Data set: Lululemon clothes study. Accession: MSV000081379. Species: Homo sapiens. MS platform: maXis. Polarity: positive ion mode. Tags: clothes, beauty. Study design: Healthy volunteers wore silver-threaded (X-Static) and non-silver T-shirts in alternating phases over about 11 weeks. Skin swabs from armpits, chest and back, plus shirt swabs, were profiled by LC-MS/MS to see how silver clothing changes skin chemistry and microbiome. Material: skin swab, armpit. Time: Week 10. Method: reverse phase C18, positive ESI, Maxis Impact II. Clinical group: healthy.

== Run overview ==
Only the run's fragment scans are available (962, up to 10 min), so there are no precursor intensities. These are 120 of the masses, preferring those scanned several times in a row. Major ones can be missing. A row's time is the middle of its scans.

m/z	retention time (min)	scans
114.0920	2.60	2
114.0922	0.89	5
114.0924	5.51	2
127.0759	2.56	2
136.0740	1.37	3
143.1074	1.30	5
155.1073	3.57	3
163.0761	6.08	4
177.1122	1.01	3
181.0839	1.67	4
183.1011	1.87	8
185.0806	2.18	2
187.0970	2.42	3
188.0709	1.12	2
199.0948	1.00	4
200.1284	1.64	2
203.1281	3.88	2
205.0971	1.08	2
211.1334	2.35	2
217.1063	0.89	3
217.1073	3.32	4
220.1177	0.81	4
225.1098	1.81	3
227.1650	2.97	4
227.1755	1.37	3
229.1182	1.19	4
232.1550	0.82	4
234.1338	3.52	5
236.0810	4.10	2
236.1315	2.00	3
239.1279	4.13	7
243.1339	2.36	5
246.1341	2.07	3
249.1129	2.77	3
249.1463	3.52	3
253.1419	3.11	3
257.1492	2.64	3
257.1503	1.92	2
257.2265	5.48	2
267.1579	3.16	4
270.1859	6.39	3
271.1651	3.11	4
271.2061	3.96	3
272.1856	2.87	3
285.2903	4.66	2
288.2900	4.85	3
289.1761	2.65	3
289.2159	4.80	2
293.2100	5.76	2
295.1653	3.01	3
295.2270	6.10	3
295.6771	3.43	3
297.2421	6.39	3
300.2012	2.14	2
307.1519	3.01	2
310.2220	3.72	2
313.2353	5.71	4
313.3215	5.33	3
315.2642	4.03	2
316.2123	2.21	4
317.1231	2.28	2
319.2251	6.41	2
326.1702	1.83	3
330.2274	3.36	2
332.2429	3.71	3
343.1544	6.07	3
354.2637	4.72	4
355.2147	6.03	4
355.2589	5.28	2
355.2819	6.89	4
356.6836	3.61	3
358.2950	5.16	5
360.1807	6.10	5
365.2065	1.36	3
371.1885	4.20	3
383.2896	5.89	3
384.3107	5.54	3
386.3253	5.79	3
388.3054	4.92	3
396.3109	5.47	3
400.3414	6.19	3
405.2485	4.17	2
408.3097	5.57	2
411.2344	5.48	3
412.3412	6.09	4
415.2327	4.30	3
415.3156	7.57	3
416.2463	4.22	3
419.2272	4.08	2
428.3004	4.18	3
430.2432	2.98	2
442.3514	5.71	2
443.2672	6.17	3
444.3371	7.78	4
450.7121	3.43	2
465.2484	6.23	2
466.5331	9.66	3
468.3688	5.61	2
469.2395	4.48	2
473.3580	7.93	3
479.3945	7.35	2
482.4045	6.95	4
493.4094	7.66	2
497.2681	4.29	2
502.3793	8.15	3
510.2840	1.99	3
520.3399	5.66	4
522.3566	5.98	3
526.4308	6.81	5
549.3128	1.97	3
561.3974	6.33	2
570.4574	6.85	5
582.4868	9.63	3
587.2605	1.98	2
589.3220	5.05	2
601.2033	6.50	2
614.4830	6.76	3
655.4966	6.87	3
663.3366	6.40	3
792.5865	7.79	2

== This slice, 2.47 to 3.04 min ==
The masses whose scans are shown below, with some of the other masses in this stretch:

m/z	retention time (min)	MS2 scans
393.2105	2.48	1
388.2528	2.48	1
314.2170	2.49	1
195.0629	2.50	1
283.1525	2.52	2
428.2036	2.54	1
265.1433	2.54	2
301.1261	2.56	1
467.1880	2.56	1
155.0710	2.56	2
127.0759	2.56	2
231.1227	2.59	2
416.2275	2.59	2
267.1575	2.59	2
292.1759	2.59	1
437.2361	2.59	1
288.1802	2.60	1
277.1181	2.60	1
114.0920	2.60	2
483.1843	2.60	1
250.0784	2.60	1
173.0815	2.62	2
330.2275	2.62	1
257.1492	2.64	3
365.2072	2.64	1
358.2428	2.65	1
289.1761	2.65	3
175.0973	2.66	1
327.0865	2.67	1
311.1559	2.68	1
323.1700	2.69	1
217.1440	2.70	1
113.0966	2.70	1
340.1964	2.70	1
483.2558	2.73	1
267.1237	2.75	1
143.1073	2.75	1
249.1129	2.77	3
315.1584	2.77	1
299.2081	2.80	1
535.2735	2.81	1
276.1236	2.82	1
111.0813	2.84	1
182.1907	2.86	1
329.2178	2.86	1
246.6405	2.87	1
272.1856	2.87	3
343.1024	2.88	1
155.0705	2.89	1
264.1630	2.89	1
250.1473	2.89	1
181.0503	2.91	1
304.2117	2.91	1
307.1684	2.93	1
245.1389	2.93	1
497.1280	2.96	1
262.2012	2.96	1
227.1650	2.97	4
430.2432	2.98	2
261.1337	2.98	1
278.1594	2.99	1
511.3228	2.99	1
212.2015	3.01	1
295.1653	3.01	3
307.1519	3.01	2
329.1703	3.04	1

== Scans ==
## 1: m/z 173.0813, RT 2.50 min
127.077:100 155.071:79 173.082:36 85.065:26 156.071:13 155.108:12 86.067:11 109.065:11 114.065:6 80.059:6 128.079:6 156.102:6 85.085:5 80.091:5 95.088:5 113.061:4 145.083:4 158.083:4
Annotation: Ion C8H13O4+, likely [M+H]+ of C8H12O4; structure open. This scan alone may not settle the call.
Peak formulas, by exact mass: 173.082 C8H13O4+ (precursor) | 155.071 C8H11O3+ loss of H2O | 127.077 C7H11O2+ loss of CH2O2 | 109.065 C7H9O+ loss of CH2O2 + H2O | 85.065 C5H9O+ loss of C3H4O3

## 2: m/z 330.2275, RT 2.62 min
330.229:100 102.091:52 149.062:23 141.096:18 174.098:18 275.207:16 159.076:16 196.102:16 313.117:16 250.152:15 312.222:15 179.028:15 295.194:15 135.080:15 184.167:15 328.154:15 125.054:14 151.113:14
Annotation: Tentative composition C17H32NO5+. This scan alone may not settle the call. Some main peaks are unassigned, so the spectrum may be mixed.

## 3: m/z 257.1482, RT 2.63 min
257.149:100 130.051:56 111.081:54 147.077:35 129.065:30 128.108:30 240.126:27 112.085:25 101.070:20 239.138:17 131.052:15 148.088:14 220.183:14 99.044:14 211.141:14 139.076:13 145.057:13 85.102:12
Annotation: Ion C12H21N2O4+, likely [M+H]+ of C12H20N2O4; structure open. Class: Carboxylic acids and derivatives.
Peak formulas, by exact mass: 257.149 C12H21N2O4+ (precursor) | 240.126 C12H18NO4+ loss of NH3 | 239.138 C12H19N2O3+ loss of H2O | 147.077 C5H11N2O3+ loss of C7H10O | 139.076 C8H11O2+ loss of C4H10N2O2 | 130.051 C5H8NO3+ loss of C7H13NO | 129.065 C5H9N2O2+ loss of C7H12O2 | 128.108 C7H14NO+ loss of C5H7NO3 | 111.081 C7H11O+ loss of C5H10N2O3 | 101.070 C4H9N2O+ loss of C8H12O3 | 99.044 C5H7O2+ loss of C7H14N2O2 | 85.102 C6H13+ loss of C6H8N2O4
Ranked candidates for C12H20N2O4 [M+H]+: 0.11 N(2)-[(2E)-3-methylhex-2-enoyl]-glutamine, CCCC(C)=CC(=O)NC(CCC(N)=O)C(=O)O | 0.05 5-amino-2-(hept-2-enoylamino)-5-oxopentanoic acid, CCCCC=CC(=O)NC(CCC(N)=O)C(=O)O (in silico) | 0.84 none of these

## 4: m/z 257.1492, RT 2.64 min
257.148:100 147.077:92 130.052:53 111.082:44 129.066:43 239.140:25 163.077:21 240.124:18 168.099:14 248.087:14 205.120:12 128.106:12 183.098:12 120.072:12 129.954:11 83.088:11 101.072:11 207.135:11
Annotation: Ion C12H21N2O4+, likely [M+H]+ of C12H20N2O4; structure open.
Peak formulas, by exact mass: 257.148 C12H21N2O4+ (precursor) | 240.124 C12H18NO4+ loss of NH3 | 239.140 C12H19N2O3+ loss of H2O | 207.135 C8H19N2O4+ loss of C4H2 | 205.120 C8H17N2O4+ loss of C4H4 | 163.077 C10H11O2+ | 147.077 C5H11N2O3+ loss of C7H10O | 130.052 C5H8NO3+ loss of C7H13NO | 129.066 C5H9N2O2+ loss of C7H12O2 | 128.106 C7H14NO+ loss of C5H7NO3 | 111.082 C7H11O+ loss of C5H10N2O3 | 101.072 C4H9N2O+ loss of C8H12O3

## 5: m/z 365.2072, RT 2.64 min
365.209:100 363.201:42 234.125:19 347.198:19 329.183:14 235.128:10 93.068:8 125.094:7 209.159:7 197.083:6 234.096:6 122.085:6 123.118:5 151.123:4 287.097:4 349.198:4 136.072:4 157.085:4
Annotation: Neutral losses: H2O to 347.198. Low-mass fragments fit 123.118 C9H15+. Formula: undetermined. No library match.

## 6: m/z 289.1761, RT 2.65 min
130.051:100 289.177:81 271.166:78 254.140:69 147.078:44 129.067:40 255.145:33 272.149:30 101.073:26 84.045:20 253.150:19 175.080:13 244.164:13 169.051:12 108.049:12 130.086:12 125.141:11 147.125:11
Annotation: Ion C13H25N2O5+, likely [M+H]+ of C13H24N2O5; structure open. Class: Carboxylic acids and derivatives.
Peak formulas, by exact mass: 289.177 C13H25N2O5+ (precursor) | 272.149 C13H22NO5+ loss of NH3 | 271.166 C13H23N2O4+ loss of H2O | 254.140 C13H20NO4+ loss of H2O + NH3 | 147.078 C5H11N2O3+ loss of C8H14O2 | 130.086 C6H12NO2+ loss of C7H13NO3 | 130.051 C5H8NO3+ loss of C8H17NO2 | 129.067 C5H9N2O2+ loss of C8H16O3 | 101.073 C4H9N2O+ loss of C9H16O4 | 84.045 C4H6NO+
Ranked candidates for C13H24N2O5 [M+H]+: 0.11 CCCCC(C)(O)CC(=O)NC(CCC(N)=O)C(=O)O | 0.11 5-amino-2-(3-hydroxyoctanoylamino)-5-oxopentanoic acid, CCCCCC(O)CC(=O)NC(CCC(N)=O)C(=O)O (in silico) | 0.78 none of these

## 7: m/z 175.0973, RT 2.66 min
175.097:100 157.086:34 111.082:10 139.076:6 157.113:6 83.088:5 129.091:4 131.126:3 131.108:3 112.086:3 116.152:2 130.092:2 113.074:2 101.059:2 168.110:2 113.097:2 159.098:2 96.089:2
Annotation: Ion C8H15O4+, likely [M+H]+ of C8H14O4; structure open.
Peak formulas, by exact mass: 175.097 C8H15O4+ (precursor) | 157.086 C8H13O3+ loss of H2O | 139.076 C8H11O2+ loss of 2 H2O | 131.108 C7H15O2+ loss of CO2 | 129.091 C7H13O2+ loss of CH2O2 | 113.097 C7H13O+ loss of CH2O3 | 111.082 C7H11O+ loss of CH2O2 + H2O | 101.059 C5H9O2+ loss of C3H6O2

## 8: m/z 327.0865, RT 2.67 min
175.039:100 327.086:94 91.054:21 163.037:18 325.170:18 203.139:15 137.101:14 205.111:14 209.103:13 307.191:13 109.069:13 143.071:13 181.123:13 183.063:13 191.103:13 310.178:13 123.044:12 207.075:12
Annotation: Tentative composition C18H15O6+.

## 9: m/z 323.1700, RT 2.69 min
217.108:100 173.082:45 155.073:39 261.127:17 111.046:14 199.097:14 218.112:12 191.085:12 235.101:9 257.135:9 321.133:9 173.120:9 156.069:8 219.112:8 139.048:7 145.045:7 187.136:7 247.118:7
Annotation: Tentative composition C14H27O8+. This spectrum alone may not be enough to confirm it.
Peak formulas, by exact mass: 247.118 C11H19O6+ loss of C3H8O2 | 217.108 C10H17O5+ loss of C4H10O3 | 173.082 C8H13O4+ loss of C6H14O4 | 111.046 C6H7O2+
Ranked candidates for C14H26O8 [M+H]+: 0.33 bis[2-(2-hydroxyethoxy)ethyl] hexanedioate, O=C(CCCCC(=O)OCCOCCO)OCCOCCO | 0.67 none of these

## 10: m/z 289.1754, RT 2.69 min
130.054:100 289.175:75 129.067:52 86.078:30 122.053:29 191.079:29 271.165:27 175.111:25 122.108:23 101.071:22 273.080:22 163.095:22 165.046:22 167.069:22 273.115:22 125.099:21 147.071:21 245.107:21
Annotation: Tentative composition C13H25N2O5+.

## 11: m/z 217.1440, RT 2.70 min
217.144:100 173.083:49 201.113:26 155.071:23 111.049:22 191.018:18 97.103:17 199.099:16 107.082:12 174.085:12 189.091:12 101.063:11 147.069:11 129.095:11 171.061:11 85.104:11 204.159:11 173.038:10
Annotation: Neutral losses: C5H8O4 to 85.104. Formula: undetermined. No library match.

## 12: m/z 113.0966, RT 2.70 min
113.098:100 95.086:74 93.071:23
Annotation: Ion C7H13O+, likely [M+H]+ of C7H12O; structure open. Class: Organooxygen compounds. This scan alone may not settle the call.
Peak formulas, by exact mass: 113.098 C7H13O+ (precursor) | 95.086 C7H11+ loss of H2O
Ranked candidates for C7H12O [M+H]+: 0.49 2-methylcyclohexanone, CC1CCCCC1=O | 0.04 4-Heptenal, CCC=CCCC=O | 0.04 5-Methyl-5-hexen-2-one, C=C(C)CCC(C)=O | 0.04 5-Hepten-2-one, CC=CCCC(C)=O | 0.04 4-methylcyclohexanone, CC1CCC(=O)CC1 | 0.35 none of these

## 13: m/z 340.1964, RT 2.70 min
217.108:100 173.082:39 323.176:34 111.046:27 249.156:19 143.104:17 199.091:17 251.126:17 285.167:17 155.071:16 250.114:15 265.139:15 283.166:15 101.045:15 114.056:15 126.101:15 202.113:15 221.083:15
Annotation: Low-mass fragments fit 114.056 C5H8NO2+, 111.046 C6H7O2+. Formula: undetermined. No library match.

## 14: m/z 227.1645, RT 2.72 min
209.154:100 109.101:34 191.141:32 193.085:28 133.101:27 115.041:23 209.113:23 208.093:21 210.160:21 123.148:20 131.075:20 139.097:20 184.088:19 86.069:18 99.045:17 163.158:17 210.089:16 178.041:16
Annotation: Composition C13H23O3+; not identified further. Some main peaks are unassigned, so the spectrum may be mixed.

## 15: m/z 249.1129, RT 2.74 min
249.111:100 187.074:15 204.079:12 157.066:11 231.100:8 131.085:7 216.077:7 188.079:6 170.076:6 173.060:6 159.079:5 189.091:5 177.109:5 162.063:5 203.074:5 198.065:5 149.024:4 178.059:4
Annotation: Tentative composition C14H17O4+.
Peak formulas, by exact mass: 249.111 C14H17O4+ (precursor) | 231.100 C14H15O3+ loss of H2O | 189.091 C12H13O2+ loss of C2H4O2 | 187.074 C12H11O2+ loss of C2H6O2 | 173.060 C11H9O2+ loss of C3H8O2 | 159.079 C11H11O+ loss of C3H6O3 | 157.066 C11H9O+ loss of C3H8O3 | 149.024 C8H5O3+ loss of C6H12O | 131.085 C10H11+ loss of C4H6O4

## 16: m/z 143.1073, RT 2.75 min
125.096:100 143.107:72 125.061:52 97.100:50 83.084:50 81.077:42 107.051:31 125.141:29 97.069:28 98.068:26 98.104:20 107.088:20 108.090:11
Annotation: Ion C8H15O2+, likely [M+H]+ of C8H14O2; structure open.

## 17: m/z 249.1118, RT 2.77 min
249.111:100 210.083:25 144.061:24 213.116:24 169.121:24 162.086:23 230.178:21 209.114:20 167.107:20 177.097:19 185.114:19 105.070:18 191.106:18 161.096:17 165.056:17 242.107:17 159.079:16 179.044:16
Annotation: Composition C14H17O4+; not identified further. This scan alone may not settle the call. Some main peaks are unassigned, so the spectrum may be mixed.

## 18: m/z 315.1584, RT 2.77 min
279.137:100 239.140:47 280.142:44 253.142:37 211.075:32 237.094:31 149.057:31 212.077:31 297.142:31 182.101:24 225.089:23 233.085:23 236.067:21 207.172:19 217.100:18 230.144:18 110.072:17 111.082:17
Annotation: Tentative composition C19H23O4+. Some main peaks are unassigned, so the spectrum may be mixed.

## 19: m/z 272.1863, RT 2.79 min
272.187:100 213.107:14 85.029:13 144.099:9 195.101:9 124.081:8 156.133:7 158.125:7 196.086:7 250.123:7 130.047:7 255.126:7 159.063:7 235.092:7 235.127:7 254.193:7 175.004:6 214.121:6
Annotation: Tentative composition C14H26NO4+. This scan alone may not settle the call.

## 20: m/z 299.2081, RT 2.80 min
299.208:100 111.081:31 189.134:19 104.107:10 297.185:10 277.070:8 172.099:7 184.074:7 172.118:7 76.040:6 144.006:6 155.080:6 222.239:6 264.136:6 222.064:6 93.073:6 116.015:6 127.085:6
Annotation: Low-mass fragments fit 104.107 C5H14NO+, 76.040 C2H6NO2+. Commonly read as 104.107 (choline), though other structures fit. Formula: undetermined. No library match.

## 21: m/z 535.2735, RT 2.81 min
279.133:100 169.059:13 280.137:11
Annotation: Tentative composition C24H40N4NaO8+.

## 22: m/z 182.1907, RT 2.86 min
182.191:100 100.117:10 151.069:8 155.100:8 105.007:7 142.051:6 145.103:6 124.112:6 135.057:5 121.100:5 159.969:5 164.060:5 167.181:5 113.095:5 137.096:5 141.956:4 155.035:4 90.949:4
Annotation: Tentative composition C12H24N+. This scan alone may not settle the call.

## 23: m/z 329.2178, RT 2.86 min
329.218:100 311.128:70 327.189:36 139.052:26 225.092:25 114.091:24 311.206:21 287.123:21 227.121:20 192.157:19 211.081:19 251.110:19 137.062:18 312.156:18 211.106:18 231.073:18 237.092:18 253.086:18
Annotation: Composition C15H29N4O4+; not identified further. This scan alone may not settle the call. Some main peaks are unassigned, so the spectrum may be mixed.

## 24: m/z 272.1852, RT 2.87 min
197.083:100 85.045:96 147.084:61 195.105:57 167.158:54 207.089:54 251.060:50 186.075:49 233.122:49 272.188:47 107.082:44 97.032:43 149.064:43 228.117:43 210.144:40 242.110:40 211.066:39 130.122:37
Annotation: Tentative composition C14H26NO4+. This scan alone may not settle the call. Some main peaks are unassigned, so the spectrum may be mixed.

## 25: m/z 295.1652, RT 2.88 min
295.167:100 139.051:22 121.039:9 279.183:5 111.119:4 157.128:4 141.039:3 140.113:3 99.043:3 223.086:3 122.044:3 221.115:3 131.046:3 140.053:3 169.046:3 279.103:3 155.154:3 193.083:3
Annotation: Ion C15H23N2O4+, likely [M+H]+ of C15H22N2O4; structure open. This scan alone may not settle the call.
Peak formulas, by exact mass: 295.167 C15H23N2O4+ (precursor) | 221.115 C13H17O3+ loss of C2H6N2O | 155.154 C9H19N2+ loss of C6H4O4 | 139.051 C6H7N2O2+ loss of C9H16O2 | 131.046 C4H7N2O3+ loss of C11H16O | 121.039 C6H5N2O+ loss of C9H18O3 | 99.043 C5H7O2+ loss of C10H16N2O2

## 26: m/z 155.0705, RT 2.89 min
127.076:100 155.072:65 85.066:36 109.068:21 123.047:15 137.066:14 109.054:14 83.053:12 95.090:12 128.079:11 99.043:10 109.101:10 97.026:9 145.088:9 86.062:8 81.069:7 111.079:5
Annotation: Ion C8H11O3+, likely [M+H]+ of C8H10O3; structure open. This scan alone may not settle the call.
Peak formulas, by exact mass: 155.072 C8H11O3+ (precursor) | 127.076 C7H11O2+ loss of CO | 111.079 C7H11O+ loss of CO2 | 99.043 C5H7O2+ loss of C3H4O | 85.066 C5H9O+ loss of C3H2O2 | 81.069 C6H9+ loss of C2H2O3
Ranked candidates for C8H10O3 [M+H]+: 0.13 3-but-2-en-2-yloxolane-2,5-dione, CC=C(C)C1CC(=O)OC1=O | 0.11 5-[(Z)-but-2-en-2-yl]oxolane-2,4-dione, CC=C(C)C1OC(=O)CC1=O | 0.06 2-oxo-3-prop-1-en-2-yloxolane-3-carbaldehyde, C=C(C)C1(C=O)CCOC1=O | 0.70 none of these

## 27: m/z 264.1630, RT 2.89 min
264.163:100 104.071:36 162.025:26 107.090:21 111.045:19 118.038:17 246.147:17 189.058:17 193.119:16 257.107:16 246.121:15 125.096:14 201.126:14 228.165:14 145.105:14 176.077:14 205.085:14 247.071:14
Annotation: Low-mass fragments fit 104.071 C4H10NO2+. Formula: undetermined. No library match.

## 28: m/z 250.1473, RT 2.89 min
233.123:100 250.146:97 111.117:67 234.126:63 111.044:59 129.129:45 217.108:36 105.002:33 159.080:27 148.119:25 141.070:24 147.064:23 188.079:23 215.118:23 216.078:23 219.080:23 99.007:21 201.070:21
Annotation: Neutral losses: NH3 to 233.123. Candidate ion formulas, none certain: C11H24NO3S+, score 0.56. Top candidate: [M+H]+ of C11H23NO3S. Under C11H24NO3S+: peaks explained: 233.123 C11H21O3S+, 129.129 C8H17O+, 111.117 C8H15+, 111.044 C6H7O2+, 105.002 C3H5O2S+, 99.007 C4H3O3+. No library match.

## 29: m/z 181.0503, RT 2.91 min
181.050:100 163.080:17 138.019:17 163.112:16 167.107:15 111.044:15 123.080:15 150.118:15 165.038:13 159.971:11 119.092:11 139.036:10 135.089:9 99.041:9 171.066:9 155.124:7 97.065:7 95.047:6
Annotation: Tentative composition C9H9O4+. This scan alone may not settle the call.

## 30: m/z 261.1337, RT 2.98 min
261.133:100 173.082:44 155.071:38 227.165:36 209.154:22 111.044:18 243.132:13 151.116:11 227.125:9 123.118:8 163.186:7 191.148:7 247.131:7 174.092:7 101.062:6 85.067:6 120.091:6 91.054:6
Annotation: Low-mass fragments fit 123.118 C9H15+. Formula: undetermined. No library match.

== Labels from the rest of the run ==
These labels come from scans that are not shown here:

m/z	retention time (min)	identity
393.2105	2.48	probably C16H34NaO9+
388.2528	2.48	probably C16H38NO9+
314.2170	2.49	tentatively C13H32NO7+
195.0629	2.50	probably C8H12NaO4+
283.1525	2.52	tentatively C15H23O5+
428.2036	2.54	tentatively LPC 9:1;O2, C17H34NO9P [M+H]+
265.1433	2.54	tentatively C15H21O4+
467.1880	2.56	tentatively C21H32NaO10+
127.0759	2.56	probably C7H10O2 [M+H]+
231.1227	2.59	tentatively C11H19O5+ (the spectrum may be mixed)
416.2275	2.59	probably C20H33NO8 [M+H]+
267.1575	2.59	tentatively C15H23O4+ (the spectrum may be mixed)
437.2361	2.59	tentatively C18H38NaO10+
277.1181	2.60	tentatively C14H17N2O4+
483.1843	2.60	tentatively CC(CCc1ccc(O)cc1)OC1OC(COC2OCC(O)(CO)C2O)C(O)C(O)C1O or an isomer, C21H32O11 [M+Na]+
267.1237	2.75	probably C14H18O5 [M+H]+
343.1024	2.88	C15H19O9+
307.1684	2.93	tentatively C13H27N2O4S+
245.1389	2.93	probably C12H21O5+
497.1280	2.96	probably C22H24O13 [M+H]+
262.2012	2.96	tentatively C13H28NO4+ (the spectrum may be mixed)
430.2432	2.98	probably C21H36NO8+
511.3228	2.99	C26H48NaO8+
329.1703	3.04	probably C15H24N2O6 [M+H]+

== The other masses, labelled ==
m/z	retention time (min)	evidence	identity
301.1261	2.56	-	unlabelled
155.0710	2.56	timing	probably [M+H-H2O]+ of the molecule that gives 173.0815 (C8H12O4)
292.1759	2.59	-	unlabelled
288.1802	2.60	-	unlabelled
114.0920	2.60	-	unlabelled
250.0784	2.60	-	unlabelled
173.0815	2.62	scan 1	probably C8H12O4 [M+H]+
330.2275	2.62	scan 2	tentatively C17H32NO5+ (the spectrum may be mixed)
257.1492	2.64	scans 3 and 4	probably C12H20N2O4 [M+H]+
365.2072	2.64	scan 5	unlabelled
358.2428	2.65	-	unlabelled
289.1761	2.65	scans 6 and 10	probably C13H24N2O5 [M+H]+
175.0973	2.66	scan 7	probably C8H14O4 [M+H]+
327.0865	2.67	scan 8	tentatively C18H15O6+
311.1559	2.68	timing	probably [M+Na]+ of the molecule that gives 289.1761 (C13H24N2O5)
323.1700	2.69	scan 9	tentatively C14H27O8+
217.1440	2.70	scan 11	unlabelled
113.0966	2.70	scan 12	probably C7H12O [M+H]+
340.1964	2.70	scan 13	unlabelled
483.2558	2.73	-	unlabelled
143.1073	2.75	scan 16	probably C8H14O2 [M+H]+
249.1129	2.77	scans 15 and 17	tentatively C14H17O4+
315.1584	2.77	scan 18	tentatively C19H23O4+ (the spectrum may be mixed)
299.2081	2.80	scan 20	unlabelled
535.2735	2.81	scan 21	tentatively C24H40N4NaO8+
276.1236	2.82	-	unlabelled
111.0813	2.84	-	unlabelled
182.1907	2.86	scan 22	tentatively C12H24N+
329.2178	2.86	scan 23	probably C15H29N4O4+ (the spectrum may be mixed)
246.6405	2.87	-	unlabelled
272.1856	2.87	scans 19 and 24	tentatively C14H26NO4+
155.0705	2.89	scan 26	probably C8H10O3 [M+H]+
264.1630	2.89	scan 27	unlabelled
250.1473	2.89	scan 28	unlabelled
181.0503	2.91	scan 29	tentatively C9H9O4+
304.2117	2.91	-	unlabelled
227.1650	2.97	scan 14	probably C13H23O3+ (the spectrum may be mixed)
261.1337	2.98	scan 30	unlabelled
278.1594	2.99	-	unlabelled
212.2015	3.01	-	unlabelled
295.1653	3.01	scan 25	probably C15H22N2O4 [M+H]+
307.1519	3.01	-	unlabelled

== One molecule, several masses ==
- At 2.62 min, 2 masses probably come from one molecule, C8H12O4: 173.0815 [M+H]+ and 155.0710 [M+H-H2O]+.
- At 2.65 min, 2 masses probably come from one molecule, C13H24N2O5: 289.1761 [M+H]+ and 311.1559 [M+Na]+.